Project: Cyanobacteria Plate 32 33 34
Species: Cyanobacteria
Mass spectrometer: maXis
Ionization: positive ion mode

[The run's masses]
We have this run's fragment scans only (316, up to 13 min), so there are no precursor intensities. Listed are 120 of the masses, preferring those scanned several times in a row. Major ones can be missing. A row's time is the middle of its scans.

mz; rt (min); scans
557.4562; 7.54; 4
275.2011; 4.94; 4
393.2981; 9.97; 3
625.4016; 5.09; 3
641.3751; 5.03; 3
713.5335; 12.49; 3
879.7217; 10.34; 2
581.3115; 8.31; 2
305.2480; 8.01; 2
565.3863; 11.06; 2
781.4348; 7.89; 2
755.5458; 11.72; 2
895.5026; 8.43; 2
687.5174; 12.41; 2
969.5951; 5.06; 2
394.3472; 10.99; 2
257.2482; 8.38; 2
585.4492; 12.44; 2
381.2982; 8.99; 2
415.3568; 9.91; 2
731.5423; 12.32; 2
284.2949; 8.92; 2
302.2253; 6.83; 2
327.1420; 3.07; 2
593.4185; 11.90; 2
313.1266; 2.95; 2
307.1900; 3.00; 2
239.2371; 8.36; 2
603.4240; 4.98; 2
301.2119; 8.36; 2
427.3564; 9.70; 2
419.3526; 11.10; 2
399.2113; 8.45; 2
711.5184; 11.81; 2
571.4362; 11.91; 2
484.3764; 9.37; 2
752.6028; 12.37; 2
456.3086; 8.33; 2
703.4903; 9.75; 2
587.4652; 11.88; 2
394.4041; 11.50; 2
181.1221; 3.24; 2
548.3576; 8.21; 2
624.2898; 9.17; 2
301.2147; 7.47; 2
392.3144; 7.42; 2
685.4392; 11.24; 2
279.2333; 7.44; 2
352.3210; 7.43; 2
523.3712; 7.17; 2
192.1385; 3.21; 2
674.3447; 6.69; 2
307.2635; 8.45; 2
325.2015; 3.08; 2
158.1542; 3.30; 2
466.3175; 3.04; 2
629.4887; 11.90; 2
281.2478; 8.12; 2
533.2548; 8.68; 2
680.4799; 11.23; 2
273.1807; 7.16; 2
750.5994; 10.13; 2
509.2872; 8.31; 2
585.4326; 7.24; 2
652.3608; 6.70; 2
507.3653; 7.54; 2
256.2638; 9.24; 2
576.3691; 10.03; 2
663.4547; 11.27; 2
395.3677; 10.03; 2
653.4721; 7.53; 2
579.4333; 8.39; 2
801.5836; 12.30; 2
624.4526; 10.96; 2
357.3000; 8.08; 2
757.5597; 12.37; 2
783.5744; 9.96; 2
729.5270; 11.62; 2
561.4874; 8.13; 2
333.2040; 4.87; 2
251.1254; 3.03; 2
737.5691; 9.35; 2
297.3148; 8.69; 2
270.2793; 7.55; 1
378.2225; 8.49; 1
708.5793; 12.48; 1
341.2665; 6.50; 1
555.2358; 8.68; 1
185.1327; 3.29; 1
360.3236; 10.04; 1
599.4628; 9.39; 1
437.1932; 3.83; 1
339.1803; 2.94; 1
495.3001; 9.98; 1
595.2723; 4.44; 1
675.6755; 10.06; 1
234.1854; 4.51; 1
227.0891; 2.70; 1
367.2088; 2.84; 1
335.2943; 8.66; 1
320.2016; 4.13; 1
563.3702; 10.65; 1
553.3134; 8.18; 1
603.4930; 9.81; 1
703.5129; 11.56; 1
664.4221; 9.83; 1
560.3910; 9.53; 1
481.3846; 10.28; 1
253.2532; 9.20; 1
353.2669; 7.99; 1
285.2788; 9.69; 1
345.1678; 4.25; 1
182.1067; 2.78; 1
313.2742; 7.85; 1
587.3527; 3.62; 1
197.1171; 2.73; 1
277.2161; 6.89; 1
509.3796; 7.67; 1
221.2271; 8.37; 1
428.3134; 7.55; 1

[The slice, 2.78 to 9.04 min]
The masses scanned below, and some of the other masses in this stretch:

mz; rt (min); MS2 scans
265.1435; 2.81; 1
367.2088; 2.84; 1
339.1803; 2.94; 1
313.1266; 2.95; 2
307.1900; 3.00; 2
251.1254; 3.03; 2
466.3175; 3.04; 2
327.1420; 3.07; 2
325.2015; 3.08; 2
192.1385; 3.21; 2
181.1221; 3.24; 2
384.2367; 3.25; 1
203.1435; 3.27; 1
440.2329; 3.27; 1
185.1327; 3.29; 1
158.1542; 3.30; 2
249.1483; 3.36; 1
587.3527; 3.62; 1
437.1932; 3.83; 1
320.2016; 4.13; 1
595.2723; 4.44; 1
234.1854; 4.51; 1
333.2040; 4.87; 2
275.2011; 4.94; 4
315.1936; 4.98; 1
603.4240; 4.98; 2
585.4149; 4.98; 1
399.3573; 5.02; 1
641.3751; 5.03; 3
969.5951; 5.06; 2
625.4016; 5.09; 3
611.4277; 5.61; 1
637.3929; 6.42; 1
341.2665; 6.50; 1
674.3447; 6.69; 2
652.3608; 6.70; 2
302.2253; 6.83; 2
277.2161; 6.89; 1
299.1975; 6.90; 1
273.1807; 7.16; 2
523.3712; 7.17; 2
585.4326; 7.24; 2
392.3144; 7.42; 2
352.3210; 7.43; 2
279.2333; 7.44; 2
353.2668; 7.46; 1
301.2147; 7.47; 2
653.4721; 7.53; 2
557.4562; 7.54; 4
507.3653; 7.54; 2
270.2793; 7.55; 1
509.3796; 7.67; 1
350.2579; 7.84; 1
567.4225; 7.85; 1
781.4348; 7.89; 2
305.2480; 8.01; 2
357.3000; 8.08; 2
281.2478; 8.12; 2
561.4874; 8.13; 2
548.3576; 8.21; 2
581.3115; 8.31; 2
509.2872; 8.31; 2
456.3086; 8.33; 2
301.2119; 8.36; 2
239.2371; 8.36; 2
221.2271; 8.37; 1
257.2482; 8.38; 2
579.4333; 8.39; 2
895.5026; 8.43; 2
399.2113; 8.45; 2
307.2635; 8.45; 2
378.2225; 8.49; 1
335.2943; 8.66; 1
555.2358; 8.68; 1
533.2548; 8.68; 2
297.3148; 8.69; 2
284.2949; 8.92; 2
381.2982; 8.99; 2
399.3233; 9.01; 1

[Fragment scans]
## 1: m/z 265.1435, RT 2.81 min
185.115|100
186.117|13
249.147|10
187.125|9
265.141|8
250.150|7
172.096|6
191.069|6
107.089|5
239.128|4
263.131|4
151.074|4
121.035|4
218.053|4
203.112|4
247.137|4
Best ion formula, uncertain: C15H21O4+. This spectrum alone may not be enough to confirm it. Much of the strong signal is not assigned to this ion.

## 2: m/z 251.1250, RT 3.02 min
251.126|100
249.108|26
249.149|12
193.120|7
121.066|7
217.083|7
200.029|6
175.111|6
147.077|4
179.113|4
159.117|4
C12H20NaO4+; most likely C12H20O4 as [M+Na]+. No structure assigned.

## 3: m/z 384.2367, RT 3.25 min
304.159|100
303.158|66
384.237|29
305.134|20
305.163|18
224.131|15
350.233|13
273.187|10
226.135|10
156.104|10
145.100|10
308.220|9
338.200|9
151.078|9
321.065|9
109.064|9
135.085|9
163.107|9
Low-mass fragments fit 163.107 C6H15N2O3+.

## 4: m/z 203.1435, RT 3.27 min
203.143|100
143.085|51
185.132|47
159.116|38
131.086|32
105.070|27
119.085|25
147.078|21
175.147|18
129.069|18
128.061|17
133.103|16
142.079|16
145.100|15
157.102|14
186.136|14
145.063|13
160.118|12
Ion formula C14H19O+; adduct and structure open.
Fragment ions: 203.143 precursor; 185.132 C14H17+ (loss of H2O); 175.147 C13H19+ (loss of CO); 159.116 C12H15+ (loss of C2H4O); 143.085 C11H11+ (loss of C3H8O); 131.086 C10H11+ (loss of C4H8O); 129.069 C10H9+ (loss of C4H10O); 128.061 C10H8+•; 119.085 C9H11+ (loss of C5H8O); 105.070 C8H9+ (loss of C6H10O)

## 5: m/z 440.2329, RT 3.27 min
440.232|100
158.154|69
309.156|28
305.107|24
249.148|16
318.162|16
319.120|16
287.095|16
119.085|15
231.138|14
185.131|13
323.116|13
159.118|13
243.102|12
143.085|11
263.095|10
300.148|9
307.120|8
Low-mass fragments fit 158.154 C9H20NO+, 143.085 C11H11+, 119.085 C9H11+.

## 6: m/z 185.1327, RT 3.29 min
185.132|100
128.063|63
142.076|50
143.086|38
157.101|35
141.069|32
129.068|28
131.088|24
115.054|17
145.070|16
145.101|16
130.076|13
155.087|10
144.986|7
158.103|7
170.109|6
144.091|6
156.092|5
Ion formula C14H17+; adduct and structure open. This ion alone may not settle the call.
Fragment ions: 185.132 precursor; 157.101 C12H13+ (loss of C2H4); 145.101 C11H13+ (loss of C3H4); 143.086 C11H11+ (loss of C3H6); 141.069 C11H9+ (loss of C3H8); 128.063 C10H8+•; 115.054 C9H7+ (loss of C5H10)

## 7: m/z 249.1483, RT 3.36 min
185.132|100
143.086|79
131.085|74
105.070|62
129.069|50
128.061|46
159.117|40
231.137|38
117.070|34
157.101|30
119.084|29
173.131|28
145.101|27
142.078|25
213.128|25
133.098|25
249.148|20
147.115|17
Ion formula C15H21O3+; adduct and structure open. Likely class: Prenol lipids.
Fragment ions: 249.148 precursor; 231.137 C15H19O2+ (loss of H2O); 213.128 C15H17O+ (loss of 2 H2O); 185.132 C14H17+ (loss of CH2O2 + H2O); 159.117 C12H15+ (loss of C3H6O3); 157.101 C12H13+ (loss of C3H8O3); 147.115 C11H15+; 145.101 C11H13+; 143.086 C11H11+; 142.078 C11H10+•; 131.085 C10H11+; 129.069 C10H9+; 128.061 C10H8+•; 117.070 C9H9+; 105.070 C8H9+

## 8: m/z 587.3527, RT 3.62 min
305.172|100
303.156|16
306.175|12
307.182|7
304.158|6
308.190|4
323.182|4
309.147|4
Ion formula C32H52NaO8+; adduct and structure open.
Fragment ions: 323.182 C16H28NaO5+; 303.156 C16H24NaO4+

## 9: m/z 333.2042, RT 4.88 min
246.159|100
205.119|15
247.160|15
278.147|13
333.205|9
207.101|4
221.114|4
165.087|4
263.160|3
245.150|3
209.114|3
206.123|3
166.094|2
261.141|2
Best ion formula, uncertain: C18H30NaO4+. A better scan would help confirm this.
Fragment ions: 333.205 precursor; 207.101 C12H15O3+; 205.119 C11H18NaO2+

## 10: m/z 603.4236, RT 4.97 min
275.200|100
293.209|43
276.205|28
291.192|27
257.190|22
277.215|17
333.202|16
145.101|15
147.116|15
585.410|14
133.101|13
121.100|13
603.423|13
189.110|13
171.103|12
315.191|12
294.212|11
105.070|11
Best formula C40H55FO3 as [M+H]+; not identified further.
Fragment ions: 603.423 precursor; 585.410 C40H54FO2+ (loss of H2O); 333.202 C24H26F+; 293.209 C18H29O3+; 147.116 C11H15+; 121.100 C9H13+; 105.070 C8H9+

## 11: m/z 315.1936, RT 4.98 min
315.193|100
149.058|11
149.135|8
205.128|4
Best ion formula, uncertain: C18H28NaO3+. A better scan would help confirm this.

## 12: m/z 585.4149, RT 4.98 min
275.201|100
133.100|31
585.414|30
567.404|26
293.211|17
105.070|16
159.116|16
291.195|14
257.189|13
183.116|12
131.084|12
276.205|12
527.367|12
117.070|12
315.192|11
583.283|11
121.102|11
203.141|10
Appears at about the same time as scan 10, and together they fit one molecule, C40H55FO3, as [M+H]+ there and [M+H-H2O]+ here. Going by this scan only: Ion formula C36H57O6+; adduct and structure open.
Fragment ions: 585.414 precursor; 567.404 C36H55O5+ (loss of H2O); 293.211 C18H29O3+; 291.195 C18H27O3+; 275.201 C18H27O2+; 257.189 C18H25O+; 183.116 C14H15+; 159.116 C12H15+; 133.100 C10H13+; 121.102 C9H13+; 117.070 C9H9+; 105.070 C8H9+

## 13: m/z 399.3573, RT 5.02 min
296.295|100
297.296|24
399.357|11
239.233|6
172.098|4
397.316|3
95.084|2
[M+H]+ of C23H46N2O3; a weak lead is pendecamaine, CCCCCCCCCCCCCCCC(=O)NCCC[N+](C)(C)CC(=O)[O-] or something close to it. Likely class: Carboxylic acids and derivatives.
Fragment ions: 399.357 precursor; 296.295 C19H38NO+

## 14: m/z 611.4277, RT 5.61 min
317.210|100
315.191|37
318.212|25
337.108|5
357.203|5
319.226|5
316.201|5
Best ion formula, uncertain: C36H60NaO6+.
Fragment ions: 315.191 C18H28NaO3+

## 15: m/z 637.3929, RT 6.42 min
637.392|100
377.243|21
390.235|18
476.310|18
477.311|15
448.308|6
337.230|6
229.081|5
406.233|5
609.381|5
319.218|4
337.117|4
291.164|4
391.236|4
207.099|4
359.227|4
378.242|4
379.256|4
Best ion formula, uncertain: C33H58NaO10+. A better scan would help confirm this.

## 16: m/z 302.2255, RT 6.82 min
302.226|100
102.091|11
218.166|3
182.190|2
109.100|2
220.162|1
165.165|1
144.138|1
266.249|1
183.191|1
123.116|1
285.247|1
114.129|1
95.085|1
Low-mass fragments fit 165.165 C12H21+, 123.116 C9H15+, 109.100 C8H13+. Ranked ion formulas (unconfirmed): C16H33NO2P+ 0.31.

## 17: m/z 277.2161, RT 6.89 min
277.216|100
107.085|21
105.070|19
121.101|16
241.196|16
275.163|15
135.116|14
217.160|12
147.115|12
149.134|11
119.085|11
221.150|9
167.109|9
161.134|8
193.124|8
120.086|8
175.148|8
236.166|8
Ion formula C18H29O2+; adduct and structure open.

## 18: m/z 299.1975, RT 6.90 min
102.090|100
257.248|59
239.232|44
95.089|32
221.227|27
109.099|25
Ion formula C18H28NaO2+; adduct and structure open. This ion alone may not settle the call. Much of the strong signal is not assigned to this ion.

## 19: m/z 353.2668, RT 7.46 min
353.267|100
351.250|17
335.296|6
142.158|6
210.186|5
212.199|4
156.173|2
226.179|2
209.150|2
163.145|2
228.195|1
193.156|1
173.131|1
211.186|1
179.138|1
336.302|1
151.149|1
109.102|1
Low-mass fragments fit 151.149 C11H19+, 142.158 C9H20N+.

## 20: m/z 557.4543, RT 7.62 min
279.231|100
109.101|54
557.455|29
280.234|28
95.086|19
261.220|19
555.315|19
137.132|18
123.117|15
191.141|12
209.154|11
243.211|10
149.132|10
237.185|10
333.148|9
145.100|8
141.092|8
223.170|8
Ion formula C36H61O4+; adduct and structure open. Likely class: Fatty Acyls.
Fragment ions: 557.455 precursor; 279.231 C18H31O2+; 261.220 C18H29O+; 243.211 C18H27+; 237.185 C15H25O2+; 223.170 C14H23O2+; 209.154 C13H21O2+; 149.132 C11H17+; 145.100 C11H13+; 141.092 C8H13O2+; 137.132 C10H17+; 123.117 C9H15+; 109.101 C8H13+; 95.086 C7H11+

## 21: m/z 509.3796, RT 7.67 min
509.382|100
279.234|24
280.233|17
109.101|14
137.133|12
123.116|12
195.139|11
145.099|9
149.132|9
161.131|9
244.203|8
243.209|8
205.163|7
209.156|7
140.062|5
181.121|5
Low-mass fragments fit 149.132 C11H17+, 137.133 C10H17+, 123.116 C9H15+, 109.101 C8H13+.

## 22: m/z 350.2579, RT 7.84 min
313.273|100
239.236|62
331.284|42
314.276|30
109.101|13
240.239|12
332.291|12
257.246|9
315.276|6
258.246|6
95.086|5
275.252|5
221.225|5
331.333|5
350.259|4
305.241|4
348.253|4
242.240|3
Low-mass fragments fit 109.101 C8H13+, 95.086 C7H11+.

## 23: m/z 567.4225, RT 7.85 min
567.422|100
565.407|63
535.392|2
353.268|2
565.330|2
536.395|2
Best ion formula, uncertain: C31H60NaO7+.

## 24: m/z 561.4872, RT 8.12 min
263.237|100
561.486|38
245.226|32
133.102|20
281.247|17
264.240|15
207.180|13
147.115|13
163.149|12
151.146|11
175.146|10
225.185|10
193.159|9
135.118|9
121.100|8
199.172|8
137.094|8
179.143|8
Ion formula C36H65O4+; adduct and structure open. Likely class: Fatty Acyls.
Fragment ions: 561.486 precursor; 281.247 C18H33O2+; 263.237 C18H31O+; 245.226 C18H29+; 225.185 C14H25O2+; 193.159 C13H21O+; 179.143 C12H19O+; 163.149 C12H19+; 133.102 C10H13+

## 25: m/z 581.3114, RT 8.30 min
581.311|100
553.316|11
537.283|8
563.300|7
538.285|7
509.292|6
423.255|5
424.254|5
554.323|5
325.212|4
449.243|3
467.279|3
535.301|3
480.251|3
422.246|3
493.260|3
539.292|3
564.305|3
Precursor loses H2O to 563.300, CO to 553.316.

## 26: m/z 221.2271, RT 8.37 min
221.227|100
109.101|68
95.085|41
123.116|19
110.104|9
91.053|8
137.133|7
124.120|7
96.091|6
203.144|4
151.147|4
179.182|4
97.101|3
Ion formula C16H29+; adduct and structure open.
Fragment ions: 221.227 precursor; 151.147 C11H19+ (loss of C5H10); 137.133 C10H17+ (loss of C6H12); 123.116 C9H15+ (loss of C7H14); 109.101 C8H13+; 97.101 C7H13+; 95.085 C7H11+

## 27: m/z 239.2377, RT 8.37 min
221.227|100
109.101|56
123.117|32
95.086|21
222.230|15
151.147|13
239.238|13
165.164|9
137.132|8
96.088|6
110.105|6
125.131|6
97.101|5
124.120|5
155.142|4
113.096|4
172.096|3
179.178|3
Ion formula C16H31O+; adduct and structure open.
Fragment ions: 239.238 precursor; 221.227 C16H29+ (loss of H2O); 165.164 C12H21+ (loss of C4H10O); 155.142 C10H19O+ (loss of C6H12); 151.147 C11H19+ (loss of C5H12O); 137.132 C10H17+; 123.117 C9H15+; 109.101 C8H13+; 97.101 C7H13+; 95.086 C7H11+

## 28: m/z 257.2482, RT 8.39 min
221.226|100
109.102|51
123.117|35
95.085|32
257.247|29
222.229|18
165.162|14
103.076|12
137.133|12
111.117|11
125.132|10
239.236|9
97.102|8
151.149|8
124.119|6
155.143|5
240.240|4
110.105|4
Ion formula C16H33O2+; adduct and structure open.
Fragment ions: 257.247 precursor; 239.236 C16H31O+ (loss of H2O); 221.226 C16H29+ (loss of 2 H2O); 155.143 C10H19O+; 137.133 C10H17+; 125.132 C9H17+; 123.117 C9H15+; 111.117 C8H15+; 109.102 C8H13+; 103.076 C5H11O2+; 97.102 C7H13+; 95.085 C7H11+

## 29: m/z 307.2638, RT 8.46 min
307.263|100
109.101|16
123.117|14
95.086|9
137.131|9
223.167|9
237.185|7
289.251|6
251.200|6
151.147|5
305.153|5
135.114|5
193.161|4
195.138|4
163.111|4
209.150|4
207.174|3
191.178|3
Ion formula C20H35O2+; adduct and structure open.
Fragment ions: 307.263 precursor; 289.251 C20H33O+ (loss of H2O); 251.200 C16H27O2+ (loss of C4H8); 237.185 C15H25O2+ (loss of C5H10); 207.174 C14H23O+; 195.138 C12H19O2+; 191.178 C14H23+; 163.111 C11H15O+; 151.147 C11H19+; 123.117 C9H15+; 109.101 C8H13+; 95.086 C7H11+

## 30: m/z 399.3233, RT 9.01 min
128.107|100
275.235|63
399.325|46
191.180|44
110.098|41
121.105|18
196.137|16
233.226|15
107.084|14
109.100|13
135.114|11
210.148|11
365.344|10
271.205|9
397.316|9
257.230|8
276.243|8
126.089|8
Best ion formula, uncertain: C27H43O2+. A better scan would help confirm this. Much of the strong signal is not assigned to this ion.

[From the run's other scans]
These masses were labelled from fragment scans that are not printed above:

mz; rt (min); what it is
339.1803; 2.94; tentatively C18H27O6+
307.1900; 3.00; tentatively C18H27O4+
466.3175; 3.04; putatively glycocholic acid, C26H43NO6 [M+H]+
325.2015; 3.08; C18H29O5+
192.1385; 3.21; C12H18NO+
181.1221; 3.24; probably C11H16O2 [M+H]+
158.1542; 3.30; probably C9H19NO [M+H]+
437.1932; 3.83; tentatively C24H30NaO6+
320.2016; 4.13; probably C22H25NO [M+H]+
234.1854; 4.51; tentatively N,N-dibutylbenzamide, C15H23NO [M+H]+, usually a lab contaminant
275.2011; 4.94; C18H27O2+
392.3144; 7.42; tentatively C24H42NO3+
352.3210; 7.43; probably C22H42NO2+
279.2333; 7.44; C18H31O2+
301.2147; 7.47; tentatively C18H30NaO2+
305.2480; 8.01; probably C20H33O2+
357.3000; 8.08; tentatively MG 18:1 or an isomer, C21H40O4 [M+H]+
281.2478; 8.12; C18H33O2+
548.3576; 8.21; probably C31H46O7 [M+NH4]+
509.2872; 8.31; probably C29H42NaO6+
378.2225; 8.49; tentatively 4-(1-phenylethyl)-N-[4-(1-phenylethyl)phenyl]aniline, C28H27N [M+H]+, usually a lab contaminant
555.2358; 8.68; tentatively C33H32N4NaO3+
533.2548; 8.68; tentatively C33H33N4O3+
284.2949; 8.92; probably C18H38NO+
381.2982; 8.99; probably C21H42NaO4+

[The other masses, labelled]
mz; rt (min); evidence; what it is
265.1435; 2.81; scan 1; tentatively C15H21O4+ (the spectrum may be mixed)
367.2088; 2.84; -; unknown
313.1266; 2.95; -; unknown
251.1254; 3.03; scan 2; probably C12H20O4 [M+Na]+
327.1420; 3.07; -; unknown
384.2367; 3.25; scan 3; unknown
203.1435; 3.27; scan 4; C14H19O+
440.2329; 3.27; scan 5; unknown
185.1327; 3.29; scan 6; probably C14H17+
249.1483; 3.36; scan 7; C15H21O3+
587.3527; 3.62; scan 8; C32H52NaO8+
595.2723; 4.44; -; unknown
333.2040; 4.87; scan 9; tentatively C18H30NaO4+
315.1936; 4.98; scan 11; tentatively C18H28NaO3+
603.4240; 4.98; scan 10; probably C40H55FO3 [M+H]+
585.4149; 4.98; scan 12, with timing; C36H57O6+, though it may just be [M+H-H2O]+ of the molecule that gives 603.4240 (C40H55FO3)
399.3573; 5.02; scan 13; tentatively pendecamaine or an isomer, C23H46N2O3 [M+H]+, usually a lab contaminant
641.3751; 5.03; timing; probably [M+K]+ of the molecule that gives 603.4240 (C40H55FO3)
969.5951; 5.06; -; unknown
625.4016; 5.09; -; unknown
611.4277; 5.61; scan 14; tentatively C36H60NaO6+
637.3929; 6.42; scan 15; tentatively C33H58NaO10+
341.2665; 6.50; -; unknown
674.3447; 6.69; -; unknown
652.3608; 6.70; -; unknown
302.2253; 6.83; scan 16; unknown
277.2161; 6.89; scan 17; probably C18H29O2+
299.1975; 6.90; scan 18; probably C18H28NaO2+ (the spectrum may be mixed)
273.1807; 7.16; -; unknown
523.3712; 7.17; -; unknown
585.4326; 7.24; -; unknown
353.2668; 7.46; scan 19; unknown
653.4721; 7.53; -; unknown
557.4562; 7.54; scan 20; C36H61O4+
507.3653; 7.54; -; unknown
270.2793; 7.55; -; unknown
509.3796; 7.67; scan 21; unknown
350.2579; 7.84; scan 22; unknown
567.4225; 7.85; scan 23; tentatively C31H60NaO7+
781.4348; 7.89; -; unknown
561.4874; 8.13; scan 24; C36H65O4+
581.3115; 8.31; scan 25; unknown
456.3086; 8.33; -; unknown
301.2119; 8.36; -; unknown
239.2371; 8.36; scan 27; C16H31O+
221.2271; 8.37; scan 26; C16H29+
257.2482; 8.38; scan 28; C16H33O2+
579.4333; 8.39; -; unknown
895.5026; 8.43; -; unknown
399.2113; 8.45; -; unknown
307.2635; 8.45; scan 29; C20H35O2+
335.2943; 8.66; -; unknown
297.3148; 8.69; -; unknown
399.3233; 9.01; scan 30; tentatively C27H43O2+ (the spectrum may be mixed)

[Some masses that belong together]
- At 4.98 min, 2 masses probably come from one molecule, C40H55FO3: 603.4240 [M+H]+ and 641.3751 [M+K]+.